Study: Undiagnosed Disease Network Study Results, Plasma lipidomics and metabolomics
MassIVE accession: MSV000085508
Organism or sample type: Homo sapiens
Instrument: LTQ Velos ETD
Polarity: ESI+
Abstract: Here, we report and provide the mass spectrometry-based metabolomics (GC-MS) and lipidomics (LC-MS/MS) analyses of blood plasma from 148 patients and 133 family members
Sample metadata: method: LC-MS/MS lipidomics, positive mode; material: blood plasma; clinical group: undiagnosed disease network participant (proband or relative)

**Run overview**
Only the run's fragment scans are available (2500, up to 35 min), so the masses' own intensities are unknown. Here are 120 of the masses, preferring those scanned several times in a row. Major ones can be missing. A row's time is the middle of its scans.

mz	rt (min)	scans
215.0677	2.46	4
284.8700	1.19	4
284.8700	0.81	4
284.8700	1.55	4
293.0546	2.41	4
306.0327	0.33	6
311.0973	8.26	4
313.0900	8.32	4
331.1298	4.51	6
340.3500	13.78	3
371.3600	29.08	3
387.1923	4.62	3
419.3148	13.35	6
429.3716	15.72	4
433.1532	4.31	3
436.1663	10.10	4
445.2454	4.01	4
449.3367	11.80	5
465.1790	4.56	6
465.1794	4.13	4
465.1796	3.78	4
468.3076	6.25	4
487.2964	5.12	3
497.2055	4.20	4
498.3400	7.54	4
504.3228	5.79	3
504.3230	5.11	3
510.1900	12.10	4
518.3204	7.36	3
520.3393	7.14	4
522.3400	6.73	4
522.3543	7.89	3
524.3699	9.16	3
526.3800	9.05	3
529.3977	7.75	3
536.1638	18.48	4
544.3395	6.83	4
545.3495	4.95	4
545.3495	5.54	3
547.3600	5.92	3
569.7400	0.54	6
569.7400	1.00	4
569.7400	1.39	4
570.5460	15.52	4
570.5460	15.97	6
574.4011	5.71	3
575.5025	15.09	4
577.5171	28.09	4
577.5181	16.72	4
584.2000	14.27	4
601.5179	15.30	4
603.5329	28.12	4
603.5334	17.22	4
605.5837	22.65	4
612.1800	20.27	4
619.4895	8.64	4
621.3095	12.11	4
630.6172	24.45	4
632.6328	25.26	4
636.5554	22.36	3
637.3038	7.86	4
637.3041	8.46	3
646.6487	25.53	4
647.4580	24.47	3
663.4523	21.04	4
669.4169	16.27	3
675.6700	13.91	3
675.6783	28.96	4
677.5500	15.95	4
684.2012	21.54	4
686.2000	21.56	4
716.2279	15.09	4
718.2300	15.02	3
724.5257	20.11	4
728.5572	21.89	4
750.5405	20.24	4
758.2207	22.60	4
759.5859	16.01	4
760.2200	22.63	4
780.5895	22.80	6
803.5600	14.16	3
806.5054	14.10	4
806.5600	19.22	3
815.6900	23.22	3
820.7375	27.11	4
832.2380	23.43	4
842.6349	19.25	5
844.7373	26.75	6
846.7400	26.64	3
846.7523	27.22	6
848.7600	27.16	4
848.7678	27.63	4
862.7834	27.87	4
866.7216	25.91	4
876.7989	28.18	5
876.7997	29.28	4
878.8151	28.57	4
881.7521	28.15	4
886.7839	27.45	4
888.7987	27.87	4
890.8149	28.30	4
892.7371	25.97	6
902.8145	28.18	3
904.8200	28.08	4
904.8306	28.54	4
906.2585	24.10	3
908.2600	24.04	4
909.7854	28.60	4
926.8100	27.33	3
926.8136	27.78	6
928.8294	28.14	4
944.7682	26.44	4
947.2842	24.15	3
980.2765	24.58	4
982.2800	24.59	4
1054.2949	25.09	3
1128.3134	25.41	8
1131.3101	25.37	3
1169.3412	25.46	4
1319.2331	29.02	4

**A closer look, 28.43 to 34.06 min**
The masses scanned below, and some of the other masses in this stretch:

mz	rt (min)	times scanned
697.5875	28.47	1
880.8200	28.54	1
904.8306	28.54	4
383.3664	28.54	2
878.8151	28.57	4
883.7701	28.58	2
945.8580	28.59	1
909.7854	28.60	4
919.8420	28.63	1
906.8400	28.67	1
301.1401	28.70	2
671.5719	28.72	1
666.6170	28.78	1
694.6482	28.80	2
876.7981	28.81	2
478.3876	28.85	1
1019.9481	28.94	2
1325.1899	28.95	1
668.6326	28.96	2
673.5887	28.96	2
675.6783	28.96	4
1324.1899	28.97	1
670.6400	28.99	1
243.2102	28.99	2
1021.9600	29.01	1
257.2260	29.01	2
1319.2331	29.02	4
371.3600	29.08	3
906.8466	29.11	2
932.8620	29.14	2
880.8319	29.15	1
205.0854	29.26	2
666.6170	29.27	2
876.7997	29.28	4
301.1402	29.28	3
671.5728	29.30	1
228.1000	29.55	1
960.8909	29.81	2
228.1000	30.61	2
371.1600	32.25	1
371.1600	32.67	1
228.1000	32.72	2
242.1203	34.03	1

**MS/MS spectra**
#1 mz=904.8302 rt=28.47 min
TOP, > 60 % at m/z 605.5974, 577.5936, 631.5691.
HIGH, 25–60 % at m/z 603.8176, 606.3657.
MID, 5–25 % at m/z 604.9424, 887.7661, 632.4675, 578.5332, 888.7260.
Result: Best ion formula, uncertain: C57H110NO6+.

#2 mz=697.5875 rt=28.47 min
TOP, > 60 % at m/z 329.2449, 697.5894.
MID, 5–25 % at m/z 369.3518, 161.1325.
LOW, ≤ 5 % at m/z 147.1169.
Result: Likely formula C47H78O2 ([M+Na]+, ion C47H78NaO2+). Estimated probability 0.95.
Peak formulas, by exact mass: 147.1169 C11H15+; 161.1325 C12H17+; 329.2449 C20H34NaO2+; 369.3518 C27H45+; 697.5894 C47H78NaO2+ precursor

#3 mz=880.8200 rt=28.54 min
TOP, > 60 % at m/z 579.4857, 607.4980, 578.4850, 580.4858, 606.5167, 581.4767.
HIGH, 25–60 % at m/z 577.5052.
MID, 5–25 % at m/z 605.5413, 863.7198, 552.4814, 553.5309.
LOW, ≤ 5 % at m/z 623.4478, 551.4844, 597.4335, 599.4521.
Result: Best ion formula, uncertain: C55H108NO6+. What was isolated is the M+2 isotope of that ion.

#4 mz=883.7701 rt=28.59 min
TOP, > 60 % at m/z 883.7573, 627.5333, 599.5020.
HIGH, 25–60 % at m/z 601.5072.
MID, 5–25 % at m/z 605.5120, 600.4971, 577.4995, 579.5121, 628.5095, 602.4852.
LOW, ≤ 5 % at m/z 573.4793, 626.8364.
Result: Likely formula C55H104O6 ([M+Na]+, ion C55H104NaO6+). Estimated probability 0.85. Class: Glycerolipids.
Peak formulas, by exact mass: 579.5121 C38H68NaO2+; 599.5020 C37H68NaO4+; 627.5333 C39H72NaO4+

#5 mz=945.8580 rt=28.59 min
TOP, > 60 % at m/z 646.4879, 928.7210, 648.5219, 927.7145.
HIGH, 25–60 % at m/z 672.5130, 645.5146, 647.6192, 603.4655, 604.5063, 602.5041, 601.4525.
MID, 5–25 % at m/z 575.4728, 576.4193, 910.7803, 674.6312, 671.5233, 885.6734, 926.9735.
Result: Best ion formula, uncertain: C59H113N2O6+. Another ion of the same compound would help confirm this. Much of the strong signal is not assigned to this ion.

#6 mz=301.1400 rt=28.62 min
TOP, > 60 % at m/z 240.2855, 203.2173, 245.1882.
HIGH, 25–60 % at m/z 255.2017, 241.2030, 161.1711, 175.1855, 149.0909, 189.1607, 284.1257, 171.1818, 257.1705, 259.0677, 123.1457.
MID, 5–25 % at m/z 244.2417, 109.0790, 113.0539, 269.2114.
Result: Best ion formula, uncertain: C16H22NaO4+.

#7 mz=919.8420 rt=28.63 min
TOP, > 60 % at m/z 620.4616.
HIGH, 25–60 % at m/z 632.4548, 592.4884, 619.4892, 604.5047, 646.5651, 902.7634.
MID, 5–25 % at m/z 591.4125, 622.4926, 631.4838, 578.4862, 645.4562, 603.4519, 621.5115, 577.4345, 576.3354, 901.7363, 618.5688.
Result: Best ion formula, uncertain: C57H111N2O6+. Another ion of the same compound would help confirm this. Much of the strong signal is not assigned to this ion.

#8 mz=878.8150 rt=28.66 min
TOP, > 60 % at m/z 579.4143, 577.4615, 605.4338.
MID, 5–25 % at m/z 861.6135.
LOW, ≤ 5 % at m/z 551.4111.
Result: Comes out with scan 4, and together they fit one molecule, C55H104O6, as [M+Na]+ there and [M+NH4]+ here. So this ion is probably C55H108NO6+.

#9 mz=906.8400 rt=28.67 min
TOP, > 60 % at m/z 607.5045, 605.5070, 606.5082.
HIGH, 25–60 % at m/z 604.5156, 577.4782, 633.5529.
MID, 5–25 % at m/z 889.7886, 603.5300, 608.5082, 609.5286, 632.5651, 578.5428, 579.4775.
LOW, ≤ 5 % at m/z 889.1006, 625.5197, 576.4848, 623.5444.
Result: Best ion formula, uncertain: C57H110NO6+. What was isolated is the M+2 isotope of that ion.

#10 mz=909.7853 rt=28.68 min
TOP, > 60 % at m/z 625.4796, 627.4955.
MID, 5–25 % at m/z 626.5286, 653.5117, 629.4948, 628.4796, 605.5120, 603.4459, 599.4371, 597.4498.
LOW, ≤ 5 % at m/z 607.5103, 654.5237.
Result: Likely formula C57H106O6 ([M+Na]+, ion C57H106NaO6+). A better scan would help confirm this. Estimated probability 0.92.
Peak formulas, by exact mass: 597.4498 C36H62NaO5+; 625.4796 C38H66NaO5+; 627.4955 C38H68NaO5+; 653.5117 C40H70NaO5+

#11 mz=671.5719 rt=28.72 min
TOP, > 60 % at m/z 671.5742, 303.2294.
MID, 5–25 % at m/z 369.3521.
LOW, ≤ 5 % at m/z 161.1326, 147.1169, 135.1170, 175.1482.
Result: C45H76O2, [M+Na]+: CE 18:2 or an isomer (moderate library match).
Peak formulas, by exact mass: 161.1326 C12H17+; 303.2294 C18H32NaO2+; 369.3521 C27H45+; 671.5742 C45H76NaO2+ precursor

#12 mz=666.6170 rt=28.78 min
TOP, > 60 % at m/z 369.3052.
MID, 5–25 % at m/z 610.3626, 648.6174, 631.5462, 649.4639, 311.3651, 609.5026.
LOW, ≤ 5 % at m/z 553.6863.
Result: Elutes with scan 11, and together they fit one molecule, C45H76O2, as [M+Na]+ there and [M+NH4]+ here. So this ion is probably C45H80NO2+.

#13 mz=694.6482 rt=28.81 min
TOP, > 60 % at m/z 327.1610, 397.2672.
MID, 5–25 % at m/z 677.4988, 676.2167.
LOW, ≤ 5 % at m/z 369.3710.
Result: Best ion formula, uncertain: C47H84NO2+. A better scan would help confirm this.

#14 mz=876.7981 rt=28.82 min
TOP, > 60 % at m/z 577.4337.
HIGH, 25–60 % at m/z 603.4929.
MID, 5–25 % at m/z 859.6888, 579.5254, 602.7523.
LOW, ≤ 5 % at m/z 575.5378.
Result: Best ion formula, uncertain: C55H106NO6+. A better scan would help confirm this. Much of the strong signal is not assigned to this ion.

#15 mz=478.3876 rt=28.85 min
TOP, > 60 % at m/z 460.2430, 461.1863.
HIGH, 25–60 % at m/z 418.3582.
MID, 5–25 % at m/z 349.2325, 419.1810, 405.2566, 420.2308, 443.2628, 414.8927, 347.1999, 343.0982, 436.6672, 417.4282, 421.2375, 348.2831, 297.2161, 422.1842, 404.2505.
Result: Best ion formula, uncertain: C29H52NO4+. A better scan would help confirm this. Much of the strong signal is not assigned to this ion.

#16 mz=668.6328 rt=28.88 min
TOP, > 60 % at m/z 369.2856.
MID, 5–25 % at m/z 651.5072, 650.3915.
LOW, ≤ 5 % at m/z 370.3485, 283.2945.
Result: Composition C45H82NO2+; not identified further. A better scan would help confirm this. Much of the strong signal is not assigned to this ion.

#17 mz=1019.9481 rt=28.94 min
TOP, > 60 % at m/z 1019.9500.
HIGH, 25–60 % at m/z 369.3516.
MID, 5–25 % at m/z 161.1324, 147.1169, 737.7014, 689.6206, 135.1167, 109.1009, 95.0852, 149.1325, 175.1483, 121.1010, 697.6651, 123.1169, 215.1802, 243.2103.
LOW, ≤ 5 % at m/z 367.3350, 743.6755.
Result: Best ion formula, uncertain: C72H123O2+. A better scan would help confirm this. Estimated probability 0.69.
Peak formulas, by exact mass: 95.0852 C7H11+; 109.1009 C8H13+; 121.1010 C9H13+; 123.1169 C9H15+; 135.1167 C10H15+; 147.1169 C11H15+; 149.1325 C11H17+; 161.1324 C12H17+; 175.1483 C13H19+; 215.1802 C16H23+; 243.2103 C18H27+; 367.3350 C27H43+; 369.3516 C27H45+; 689.6206 C48H81O2+; 697.6651 C51H85+; 1019.9500 C72H123O2+ precursor
Possible structures for C72H122O2 [M+H]+ (probability): CC(C)CCCC(C)C1CCC2C3CC=C4CC(CCCCCCCCC=CCCCCCCCC(=O)OC5CCC6(C)C(=CCC7C6CCC6(C)C(C(C)CCCC(C)C)CCC76)C5)CCC4(C)C3CCC12C: 25%; something else: 75%

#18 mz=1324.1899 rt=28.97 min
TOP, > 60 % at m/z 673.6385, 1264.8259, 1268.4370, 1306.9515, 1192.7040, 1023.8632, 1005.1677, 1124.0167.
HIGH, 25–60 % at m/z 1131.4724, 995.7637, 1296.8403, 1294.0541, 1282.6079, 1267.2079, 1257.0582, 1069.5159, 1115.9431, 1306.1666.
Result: Best ion formula, uncertain: C90H156NaO4+. Another ion of the same compound would help confirm this.

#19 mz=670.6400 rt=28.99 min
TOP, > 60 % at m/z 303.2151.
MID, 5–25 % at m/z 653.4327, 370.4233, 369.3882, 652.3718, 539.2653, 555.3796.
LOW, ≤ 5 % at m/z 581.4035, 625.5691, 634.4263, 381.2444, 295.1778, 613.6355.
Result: Best ion formula, uncertain: C45H82NO2+. What was isolated is the M+2 isotope of that ion.

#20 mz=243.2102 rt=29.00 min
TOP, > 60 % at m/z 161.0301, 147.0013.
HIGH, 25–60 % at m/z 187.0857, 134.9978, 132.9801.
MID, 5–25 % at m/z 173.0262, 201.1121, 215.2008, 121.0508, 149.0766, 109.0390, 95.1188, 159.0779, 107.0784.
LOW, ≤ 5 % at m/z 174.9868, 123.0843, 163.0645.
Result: Composition C18H27+; not identified further. A better scan would help confirm this. Much of the strong signal is not assigned to this ion.

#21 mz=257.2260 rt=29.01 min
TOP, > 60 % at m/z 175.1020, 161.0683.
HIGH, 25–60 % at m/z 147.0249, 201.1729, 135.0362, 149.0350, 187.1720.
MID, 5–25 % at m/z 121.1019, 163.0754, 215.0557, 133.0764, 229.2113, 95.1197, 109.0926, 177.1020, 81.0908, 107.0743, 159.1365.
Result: Composition C19H29+; not identified further. A better scan would help confirm this. Much of the strong signal is not assigned to this ion.

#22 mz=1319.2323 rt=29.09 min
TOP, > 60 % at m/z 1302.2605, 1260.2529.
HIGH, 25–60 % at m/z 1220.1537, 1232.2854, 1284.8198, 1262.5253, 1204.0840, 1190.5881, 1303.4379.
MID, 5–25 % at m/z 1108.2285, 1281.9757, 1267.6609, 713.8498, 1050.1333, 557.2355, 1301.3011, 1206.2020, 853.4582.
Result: Composition C90H160NO4+; not identified further. Another ion of the same compound would help confirm this.

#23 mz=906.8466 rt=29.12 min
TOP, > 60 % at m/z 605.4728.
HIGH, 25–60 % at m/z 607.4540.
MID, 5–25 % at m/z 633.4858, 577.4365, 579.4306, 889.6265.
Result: Best ion formula, uncertain: C57H112NO6+. Much of the strong signal is not assigned to this ion.

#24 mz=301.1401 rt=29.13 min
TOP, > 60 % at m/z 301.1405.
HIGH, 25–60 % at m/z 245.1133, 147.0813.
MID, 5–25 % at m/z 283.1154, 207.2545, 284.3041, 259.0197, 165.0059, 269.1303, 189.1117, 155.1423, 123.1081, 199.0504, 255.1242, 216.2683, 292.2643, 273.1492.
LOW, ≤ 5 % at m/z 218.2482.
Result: Best ion formula, uncertain: C16H22NaO4+. A better scan would help confirm this.

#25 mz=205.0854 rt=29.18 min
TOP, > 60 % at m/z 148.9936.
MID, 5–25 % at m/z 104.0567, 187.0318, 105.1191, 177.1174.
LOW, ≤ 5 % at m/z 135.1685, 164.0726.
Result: Composition C12H13O3+; not identified further. A better scan would help confirm this. Much of the strong signal is not assigned to this ion.

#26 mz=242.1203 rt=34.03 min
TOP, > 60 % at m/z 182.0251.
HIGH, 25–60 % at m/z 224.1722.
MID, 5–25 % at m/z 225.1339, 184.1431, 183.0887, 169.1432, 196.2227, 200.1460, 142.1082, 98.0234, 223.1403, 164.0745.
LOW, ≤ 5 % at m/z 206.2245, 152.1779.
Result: Low-mass fragments fit 142.1082 C5H12N5+, 98.0234 C4H4NO2+.

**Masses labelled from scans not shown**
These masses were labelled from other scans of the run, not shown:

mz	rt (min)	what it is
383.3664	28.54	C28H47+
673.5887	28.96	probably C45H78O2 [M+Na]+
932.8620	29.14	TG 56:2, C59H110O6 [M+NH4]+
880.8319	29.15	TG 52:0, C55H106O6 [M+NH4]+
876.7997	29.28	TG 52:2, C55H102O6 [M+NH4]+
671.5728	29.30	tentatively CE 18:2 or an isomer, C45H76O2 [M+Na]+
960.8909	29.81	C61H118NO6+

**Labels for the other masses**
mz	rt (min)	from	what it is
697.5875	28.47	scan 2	probably C47H78O2 [M+Na]+
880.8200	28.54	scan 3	perhaps an isotope peak of C55H108NO6+
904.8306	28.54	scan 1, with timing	probably [M+NH4]+ of the molecule that gives 909.7854 (C57H106O6)
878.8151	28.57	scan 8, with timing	probably [M+NH4]+ of the molecule that gives 883.7701 (C55H104O6)
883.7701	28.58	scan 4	probably C55H104O6 [M+Na]+
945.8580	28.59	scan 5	tentatively C59H113N2O6+ (the spectrum may be mixed)
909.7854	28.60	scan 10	probably C57H106O6 [M+Na]+
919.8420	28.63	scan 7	tentatively C57H111N2O6+ (the spectrum may be mixed)
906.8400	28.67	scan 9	perhaps an isotope peak of C57H110NO6+
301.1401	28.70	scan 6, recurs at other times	tentatively C16H22NaO4+ (perhaps background, or a peak's tail)
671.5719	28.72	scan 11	tentatively CE 18:2 or an isomer, C45H76O2 [M+Na]+
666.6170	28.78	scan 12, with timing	probably [M+NH4]+ of the molecule that gives 671.5719 (tentatively CE 18:2 or an isomer)
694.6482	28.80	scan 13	tentatively C47H84NO2+
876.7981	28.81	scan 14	tentatively C55H106NO6+ (the spectrum may be mixed)
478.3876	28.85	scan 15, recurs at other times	tentatively C29H52NO4+ (the spectrum may be mixed) (perhaps background, or a peak's tail)
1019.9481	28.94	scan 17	tentatively C72H123O2+
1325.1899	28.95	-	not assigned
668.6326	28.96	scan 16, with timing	probably [M+NH4]+ of the molecule that gives 673.5887 (C45H78O2)
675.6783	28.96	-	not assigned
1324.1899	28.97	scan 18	tentatively C90H156NaO4+
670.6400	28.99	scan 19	perhaps an isotope peak of C45H82NO2+
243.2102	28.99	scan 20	probably C18H27+ (the spectrum may be mixed)
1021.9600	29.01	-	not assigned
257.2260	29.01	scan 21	probably C19H29+ (the spectrum may be mixed)
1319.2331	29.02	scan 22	probably C90H160NO4+
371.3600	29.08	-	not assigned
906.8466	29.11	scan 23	tentatively C57H112NO6+ (the spectrum may be mixed)
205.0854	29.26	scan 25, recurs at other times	probably C12H13O3+ (the spectrum may be mixed) (perhaps background, or a peak's tail)
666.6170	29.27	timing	probably [M+NH4]+ of the molecule that gives 671.5728 (tentatively CE 18:2 or an isomer)
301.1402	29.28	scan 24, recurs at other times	tentatively C16H22NaO4+ (perhaps background, or a peak's tail)
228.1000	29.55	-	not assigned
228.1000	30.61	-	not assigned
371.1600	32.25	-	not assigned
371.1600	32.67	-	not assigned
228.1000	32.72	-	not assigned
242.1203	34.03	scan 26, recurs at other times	not assigned (perhaps background, or a peak's tail)

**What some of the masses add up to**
- At 28.58 min, 2 masses probably come from one molecule, C55H104O6: 883.7701 [M+Na]+ and 878.8151 [M+NH4]+.
- At 28.60 min, 2 masses probably come from one molecule, C57H106O6: 909.7854 [M+Na]+ and 904.8306 [M+NH4]+.
- At 28.72 min, 2 masses probably come from one molecule, tentatively CE 18:2 or an isomer (C45H76O2): 671.5719 [M+Na]+ and 666.6170 [M+NH4]+.
- At 28.96 min, 2 masses probably come from one molecule, C45H78O2: 673.5887 [M+Na]+ and 668.6326 [M+NH4]+.
- At 29.30 min, 2 masses probably come from one molecule, tentatively CE 18:2 or an isomer (C45H76O2): 671.5728 [M+Na]+ and 666.6170 [M+NH4]+.